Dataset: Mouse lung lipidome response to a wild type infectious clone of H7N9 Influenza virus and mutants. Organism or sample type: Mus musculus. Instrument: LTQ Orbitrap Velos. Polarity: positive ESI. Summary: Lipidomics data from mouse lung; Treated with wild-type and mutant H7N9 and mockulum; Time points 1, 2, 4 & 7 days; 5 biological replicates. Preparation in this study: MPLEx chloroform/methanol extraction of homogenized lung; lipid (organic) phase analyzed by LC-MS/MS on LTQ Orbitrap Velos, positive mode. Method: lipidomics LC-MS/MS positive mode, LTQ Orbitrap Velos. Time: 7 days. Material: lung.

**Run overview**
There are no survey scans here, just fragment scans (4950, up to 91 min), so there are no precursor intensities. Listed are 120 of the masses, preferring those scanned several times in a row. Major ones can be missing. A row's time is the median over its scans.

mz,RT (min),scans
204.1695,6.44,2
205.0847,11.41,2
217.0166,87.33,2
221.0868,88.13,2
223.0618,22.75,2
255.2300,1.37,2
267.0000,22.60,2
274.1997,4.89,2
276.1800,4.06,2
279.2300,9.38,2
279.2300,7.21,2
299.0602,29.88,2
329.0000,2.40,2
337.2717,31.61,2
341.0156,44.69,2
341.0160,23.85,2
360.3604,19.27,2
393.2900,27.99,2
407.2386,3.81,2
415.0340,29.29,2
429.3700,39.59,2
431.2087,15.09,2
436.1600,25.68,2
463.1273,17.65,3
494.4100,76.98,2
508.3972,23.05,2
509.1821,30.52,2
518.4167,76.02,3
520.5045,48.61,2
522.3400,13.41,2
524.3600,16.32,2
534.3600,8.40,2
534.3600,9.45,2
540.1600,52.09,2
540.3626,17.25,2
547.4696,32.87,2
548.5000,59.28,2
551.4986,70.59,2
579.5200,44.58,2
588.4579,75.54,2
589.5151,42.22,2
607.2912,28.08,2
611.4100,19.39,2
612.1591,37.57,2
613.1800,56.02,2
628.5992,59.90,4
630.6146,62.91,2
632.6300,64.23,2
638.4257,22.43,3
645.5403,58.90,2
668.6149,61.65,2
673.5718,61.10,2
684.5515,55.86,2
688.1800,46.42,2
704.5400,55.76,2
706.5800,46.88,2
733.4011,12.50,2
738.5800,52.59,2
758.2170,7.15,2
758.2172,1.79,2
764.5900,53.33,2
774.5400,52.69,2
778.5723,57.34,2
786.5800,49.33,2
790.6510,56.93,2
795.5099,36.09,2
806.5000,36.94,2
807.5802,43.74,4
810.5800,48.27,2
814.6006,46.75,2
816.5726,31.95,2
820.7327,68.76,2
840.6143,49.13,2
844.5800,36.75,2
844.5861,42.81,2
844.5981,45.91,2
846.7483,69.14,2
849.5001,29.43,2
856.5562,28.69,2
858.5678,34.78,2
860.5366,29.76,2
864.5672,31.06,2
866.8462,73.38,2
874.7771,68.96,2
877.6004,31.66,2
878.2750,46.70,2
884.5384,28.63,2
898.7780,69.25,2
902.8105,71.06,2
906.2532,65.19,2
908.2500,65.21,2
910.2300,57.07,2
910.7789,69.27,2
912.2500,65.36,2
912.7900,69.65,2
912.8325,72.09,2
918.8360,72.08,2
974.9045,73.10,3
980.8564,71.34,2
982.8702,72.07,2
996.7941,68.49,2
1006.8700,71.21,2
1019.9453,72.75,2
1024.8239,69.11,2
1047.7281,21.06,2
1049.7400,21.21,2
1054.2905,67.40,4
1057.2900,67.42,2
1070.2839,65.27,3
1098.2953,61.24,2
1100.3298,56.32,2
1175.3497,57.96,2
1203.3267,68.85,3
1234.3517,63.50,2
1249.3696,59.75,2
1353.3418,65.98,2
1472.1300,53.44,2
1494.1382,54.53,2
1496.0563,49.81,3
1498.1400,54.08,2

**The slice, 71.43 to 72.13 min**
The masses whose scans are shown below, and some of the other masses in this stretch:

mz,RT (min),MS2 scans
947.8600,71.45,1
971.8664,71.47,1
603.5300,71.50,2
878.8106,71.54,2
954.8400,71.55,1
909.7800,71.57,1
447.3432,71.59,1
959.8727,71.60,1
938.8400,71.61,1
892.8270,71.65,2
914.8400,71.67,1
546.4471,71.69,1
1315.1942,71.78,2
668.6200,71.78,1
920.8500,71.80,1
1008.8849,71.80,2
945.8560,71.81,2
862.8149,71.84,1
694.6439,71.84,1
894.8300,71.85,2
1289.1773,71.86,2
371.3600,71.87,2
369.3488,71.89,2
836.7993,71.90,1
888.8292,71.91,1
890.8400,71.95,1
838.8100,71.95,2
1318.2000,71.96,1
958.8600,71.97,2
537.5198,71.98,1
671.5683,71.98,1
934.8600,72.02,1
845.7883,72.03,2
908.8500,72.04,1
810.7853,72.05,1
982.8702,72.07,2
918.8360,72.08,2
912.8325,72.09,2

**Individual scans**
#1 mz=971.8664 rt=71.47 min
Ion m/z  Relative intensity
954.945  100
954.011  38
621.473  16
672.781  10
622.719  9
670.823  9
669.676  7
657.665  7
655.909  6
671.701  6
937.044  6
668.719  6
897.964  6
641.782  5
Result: Best ion formula, uncertain: C61H115N2O6+. This ion alone may not settle the call. Some main peaks are unassigned, so the spectrum may be mixed.

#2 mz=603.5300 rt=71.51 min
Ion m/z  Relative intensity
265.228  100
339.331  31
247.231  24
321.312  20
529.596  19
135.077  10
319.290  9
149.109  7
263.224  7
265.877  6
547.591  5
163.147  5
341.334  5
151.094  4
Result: Best ion formula, uncertain: C39H71O4+. Some main peaks are unassigned, so the spectrum may be mixed.

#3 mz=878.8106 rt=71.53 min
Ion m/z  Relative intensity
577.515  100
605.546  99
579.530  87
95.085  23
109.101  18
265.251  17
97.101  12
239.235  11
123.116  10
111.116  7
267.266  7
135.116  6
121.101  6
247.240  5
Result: Lipid: TG 52:1 (C55H104O6, [M+NH4]+). Sum composition; the individual chains are not resolved.
Annotated peaks:
  95.085: C7H11+
  97.101: C7H13+
  109.101: C8H13+
  111.116: C8H15+
  121.101: C9H13+
  123.116: C9H15+
  135.116: C10H15+
  239.235: C16H31O+
  247.240: C18H31+
  265.251: C18H33O+
  267.266: C18H35O+
  577.515: C37H69O4+
  579.530: C37H71O4+
  605.546: C39H73O4+

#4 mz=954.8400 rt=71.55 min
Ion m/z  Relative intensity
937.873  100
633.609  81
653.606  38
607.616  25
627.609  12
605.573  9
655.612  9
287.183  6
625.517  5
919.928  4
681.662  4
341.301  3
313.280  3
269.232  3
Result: Best ion formula, uncertain: C61H112NO6+.

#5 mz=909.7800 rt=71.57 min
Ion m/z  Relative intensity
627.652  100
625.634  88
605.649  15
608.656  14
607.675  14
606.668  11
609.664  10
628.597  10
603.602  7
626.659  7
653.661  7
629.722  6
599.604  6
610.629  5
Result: Best ion formula, uncertain: C57H106NaO6+. This scan alone may not settle the call.

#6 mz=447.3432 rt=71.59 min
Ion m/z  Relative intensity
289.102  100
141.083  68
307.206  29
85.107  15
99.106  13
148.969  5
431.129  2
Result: Best ion formula, uncertain: C28H47O4+. This scan alone may not settle the call. Some main peaks are unassigned, so the spectrum may be mixed.

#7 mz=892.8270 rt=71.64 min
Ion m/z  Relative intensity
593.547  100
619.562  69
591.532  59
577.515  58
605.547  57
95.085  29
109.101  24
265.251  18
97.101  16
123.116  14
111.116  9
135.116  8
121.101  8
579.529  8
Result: Lipid: TG 53:1 (C56H106O6, [M+NH4]+).
Annotated peaks:
  95.085: C7H11+
  97.101: C7H13+
  109.101: C8H13+
  111.116: C8H15+
  121.101: C9H13+
  123.116: C9H15+
  135.116: C10H15+
  265.251: C18H33O+
  577.515: C37H69O4+
  579.529: C37H71O4+
  591.532: C38H71O4+
  593.547: C38H73O4+
  605.547: C39H73O4+
  619.562: C40H75O4+

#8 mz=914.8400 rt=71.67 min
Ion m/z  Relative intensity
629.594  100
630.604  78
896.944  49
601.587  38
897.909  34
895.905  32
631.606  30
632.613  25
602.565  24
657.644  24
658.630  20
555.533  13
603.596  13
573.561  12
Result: Best ion formula, uncertain: C59H110NO5+. The selected precursor is its M+2 isotope peak.

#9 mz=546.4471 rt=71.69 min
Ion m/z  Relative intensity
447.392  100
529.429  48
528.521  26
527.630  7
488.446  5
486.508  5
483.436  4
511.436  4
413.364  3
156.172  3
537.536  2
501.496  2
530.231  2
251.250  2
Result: Best ion formula, uncertain: C34H60NO4+. This scan alone may not settle the call. Some main peaks are unassigned, so the spectrum may be mixed.

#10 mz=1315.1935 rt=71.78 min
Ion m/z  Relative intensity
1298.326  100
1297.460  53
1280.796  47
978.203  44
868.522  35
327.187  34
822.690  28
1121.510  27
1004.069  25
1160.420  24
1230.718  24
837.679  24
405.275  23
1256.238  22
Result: Best ion formula, uncertain: C90H156NO4+. This ion alone may not settle the call. Some main peaks are unassigned, so the spectrum may be mixed.

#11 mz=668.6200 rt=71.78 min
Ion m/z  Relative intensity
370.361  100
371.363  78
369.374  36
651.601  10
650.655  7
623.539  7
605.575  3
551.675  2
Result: Best ion formula, uncertain: C45H80NO2+. The selected precursor is its M+2 isotope peak.

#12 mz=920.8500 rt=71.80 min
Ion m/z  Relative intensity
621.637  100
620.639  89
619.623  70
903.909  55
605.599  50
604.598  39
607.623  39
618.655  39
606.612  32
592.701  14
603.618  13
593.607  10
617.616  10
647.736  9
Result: Best ion formula, uncertain: C58H112NO6+. The selected precursor is its M+2 isotope peak.

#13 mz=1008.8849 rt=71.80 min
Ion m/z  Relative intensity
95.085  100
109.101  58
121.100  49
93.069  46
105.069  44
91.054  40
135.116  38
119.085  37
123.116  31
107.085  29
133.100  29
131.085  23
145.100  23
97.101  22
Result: C65H118NO6+; most likely C65H114O6 as [M+NH4]+. No structure assigned. Class: Glycerolipids.
Annotated peaks:
  91.054: C7H7+
  93.069: C7H9+
  95.085: C7H11+
  97.101: C7H13+
  105.069: C8H9+
  107.085: C8H11+
  109.101: C8H13+
  119.085: C9H11+
  121.100: C9H13+
  123.116: C9H15+
  131.085: C10H11+
  133.100: C10H13+
  135.116: C10H15+
  145.100: C11H13+

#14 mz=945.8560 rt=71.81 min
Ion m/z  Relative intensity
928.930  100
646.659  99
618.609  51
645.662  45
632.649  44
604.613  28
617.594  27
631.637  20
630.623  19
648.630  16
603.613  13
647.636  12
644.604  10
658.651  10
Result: Best ion formula, uncertain: C60H114NO6+. The selected precursor is its M+1 isotope peak.

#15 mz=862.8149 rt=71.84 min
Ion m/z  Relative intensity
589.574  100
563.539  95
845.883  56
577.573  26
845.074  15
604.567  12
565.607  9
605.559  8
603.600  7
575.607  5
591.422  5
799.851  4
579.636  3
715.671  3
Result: Best ion formula, uncertain: C55H108NO5+.
Annotated peaks:
  563.539: C37H71O3+
  575.607: C40H79O+

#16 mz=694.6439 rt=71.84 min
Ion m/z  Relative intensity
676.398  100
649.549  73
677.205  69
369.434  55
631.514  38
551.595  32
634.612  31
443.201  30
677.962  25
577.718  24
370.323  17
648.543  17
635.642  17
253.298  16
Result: Best ion formula, uncertain: C47H84NO2+. This scan alone may not settle the call. Some main peaks are unassigned, so the spectrum may be mixed.

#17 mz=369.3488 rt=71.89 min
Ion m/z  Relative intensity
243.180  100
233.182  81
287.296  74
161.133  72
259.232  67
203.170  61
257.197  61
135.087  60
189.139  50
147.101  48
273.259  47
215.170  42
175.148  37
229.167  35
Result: Composition C27H45+; not identified further. This scan alone may not settle the call. Some main peaks are unassigned, so the spectrum may be mixed.

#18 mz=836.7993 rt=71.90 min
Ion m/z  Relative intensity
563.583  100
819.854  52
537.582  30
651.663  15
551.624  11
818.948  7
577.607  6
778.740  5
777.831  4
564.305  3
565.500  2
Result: Composition C53H106NO5+; not identified further. This scan alone may not settle the call.

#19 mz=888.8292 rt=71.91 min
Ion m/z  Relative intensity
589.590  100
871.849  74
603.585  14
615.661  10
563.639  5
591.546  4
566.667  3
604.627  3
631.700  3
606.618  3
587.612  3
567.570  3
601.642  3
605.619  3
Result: Best ion formula, uncertain: C57H110NO5+. This scan alone may not settle the call.
Annotated peaks:
  589.590: C40H77O2+

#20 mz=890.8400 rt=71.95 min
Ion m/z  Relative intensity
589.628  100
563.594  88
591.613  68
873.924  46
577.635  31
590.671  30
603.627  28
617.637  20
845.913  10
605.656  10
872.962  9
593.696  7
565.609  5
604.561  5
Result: Best ion formula, uncertain: C57H110NO5+. The selected precursor is its M+2 isotope peak.

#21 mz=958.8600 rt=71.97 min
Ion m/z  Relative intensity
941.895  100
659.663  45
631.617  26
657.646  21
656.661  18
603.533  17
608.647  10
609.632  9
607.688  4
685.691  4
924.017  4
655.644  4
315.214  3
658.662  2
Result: Best ion formula, uncertain: C61H114NO6+. The selected precursor is its M+2 isotope peak.

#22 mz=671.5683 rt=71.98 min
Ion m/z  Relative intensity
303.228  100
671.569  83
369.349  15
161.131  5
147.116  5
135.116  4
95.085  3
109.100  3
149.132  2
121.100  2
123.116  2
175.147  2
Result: Tentatively the lipid CE 18:2 (C45H76O2, [M+Na]+).
Annotated peaks:
  147.116: C11H15+
  161.131: C12H17+
  303.228: C18H32NaO2+
  369.349: C27H45+
  671.569: precursor

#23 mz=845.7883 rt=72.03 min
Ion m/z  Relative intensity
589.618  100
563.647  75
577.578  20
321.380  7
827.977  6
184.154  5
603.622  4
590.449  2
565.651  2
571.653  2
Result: Best ion formula, uncertain: C55H105O5+. This ion alone may not settle the call.

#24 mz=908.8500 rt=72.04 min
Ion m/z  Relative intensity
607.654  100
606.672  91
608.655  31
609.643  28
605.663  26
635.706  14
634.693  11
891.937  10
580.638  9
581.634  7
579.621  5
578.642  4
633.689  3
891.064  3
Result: Best ion formula, uncertain: C57H112NO6+. The selected precursor is its M+2 isotope peak.

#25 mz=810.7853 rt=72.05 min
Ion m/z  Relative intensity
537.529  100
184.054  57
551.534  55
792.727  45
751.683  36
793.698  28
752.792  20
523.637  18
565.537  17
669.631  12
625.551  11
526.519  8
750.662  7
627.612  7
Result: Best ion formula, uncertain: C51H104NO5+.

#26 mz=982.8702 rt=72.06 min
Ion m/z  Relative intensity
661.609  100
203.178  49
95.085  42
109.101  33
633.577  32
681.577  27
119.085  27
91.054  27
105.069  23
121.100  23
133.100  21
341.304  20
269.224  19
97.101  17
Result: Level 3: TG 60:5 | C63H112O6 | [M+NH4]+.
Annotated peaks:
  91.054: C7H7+
  95.085: C7H11+
  97.101: C7H13+
  105.069: C8H9+
  109.101: C8H13+
  119.085: C9H11+
  121.100: C9H13+
  133.100: C10H13+
  203.178: C15H23+
  341.304: C21H41O3+
  633.577: C41H77O4+
  661.609: C43H81O4+
  681.577: C45H77O4+

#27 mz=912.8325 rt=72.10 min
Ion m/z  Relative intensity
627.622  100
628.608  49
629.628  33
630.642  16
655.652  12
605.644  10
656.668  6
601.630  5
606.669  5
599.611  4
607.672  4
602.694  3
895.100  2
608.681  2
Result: Best ion formula, uncertain: C57H111NNaO5+. This ion alone may not settle the call.

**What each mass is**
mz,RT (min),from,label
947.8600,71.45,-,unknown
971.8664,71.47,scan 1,tentatively C61H115N2O6+ (the spectrum may be mixed)
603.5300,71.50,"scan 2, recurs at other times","tentatively C39H71O4+ (the spectrum may be mixed) (perhaps background, or a peak's tail)"
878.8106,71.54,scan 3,"TG 52:1, C55H104O6 [M+NH4]+"
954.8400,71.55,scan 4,tentatively C61H112NO6+
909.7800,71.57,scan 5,tentatively C57H106NaO6+
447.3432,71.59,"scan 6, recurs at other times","tentatively C28H47O4+ (the spectrum may be mixed) (perhaps background, or a peak's tail)"
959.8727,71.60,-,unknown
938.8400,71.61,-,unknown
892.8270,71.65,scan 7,"TG 53:1, C56H106O6 [M+NH4]+"
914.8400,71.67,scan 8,perhaps an isotope peak of C59H110NO5+
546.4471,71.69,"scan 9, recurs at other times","tentatively C34H60NO4+ (the spectrum may be mixed) (perhaps background, or a peak's tail)"
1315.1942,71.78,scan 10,tentatively C90H156NO4+ (the spectrum may be mixed)
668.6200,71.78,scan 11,perhaps an isotope peak of C45H80NO2+
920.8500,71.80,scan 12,perhaps an isotope peak of C58H112NO6+
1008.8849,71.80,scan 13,probably C65H114O6 [M+NH4]+
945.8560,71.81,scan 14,perhaps an isotope peak of C60H114NO6+
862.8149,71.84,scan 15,tentatively C55H108NO5+
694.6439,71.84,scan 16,tentatively C47H84NO2+ (the spectrum may be mixed)
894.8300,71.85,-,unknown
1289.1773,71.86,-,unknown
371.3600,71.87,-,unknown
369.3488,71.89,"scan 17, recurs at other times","probably C27H45+ (the spectrum may be mixed) (perhaps background, or a peak's tail)"
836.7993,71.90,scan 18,probably C53H106NO5+
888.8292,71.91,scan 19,tentatively C57H110NO5+
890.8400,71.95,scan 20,perhaps an isotope peak of C57H110NO5+
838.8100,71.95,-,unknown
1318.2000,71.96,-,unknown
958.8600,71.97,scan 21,perhaps an isotope peak of C61H114NO6+
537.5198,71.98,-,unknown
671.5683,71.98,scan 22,"tentatively CE 18:2, C45H76O2 [M+Na]+"
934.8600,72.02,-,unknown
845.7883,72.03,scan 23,tentatively C55H105O5+
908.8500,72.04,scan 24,perhaps an isotope peak of C57H112NO6+
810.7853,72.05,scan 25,tentatively C51H104NO5+
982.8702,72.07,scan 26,"TG 60:5, C63H112O6 [M+NH4]+"
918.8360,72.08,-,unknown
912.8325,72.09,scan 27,tentatively C57H111NNaO5+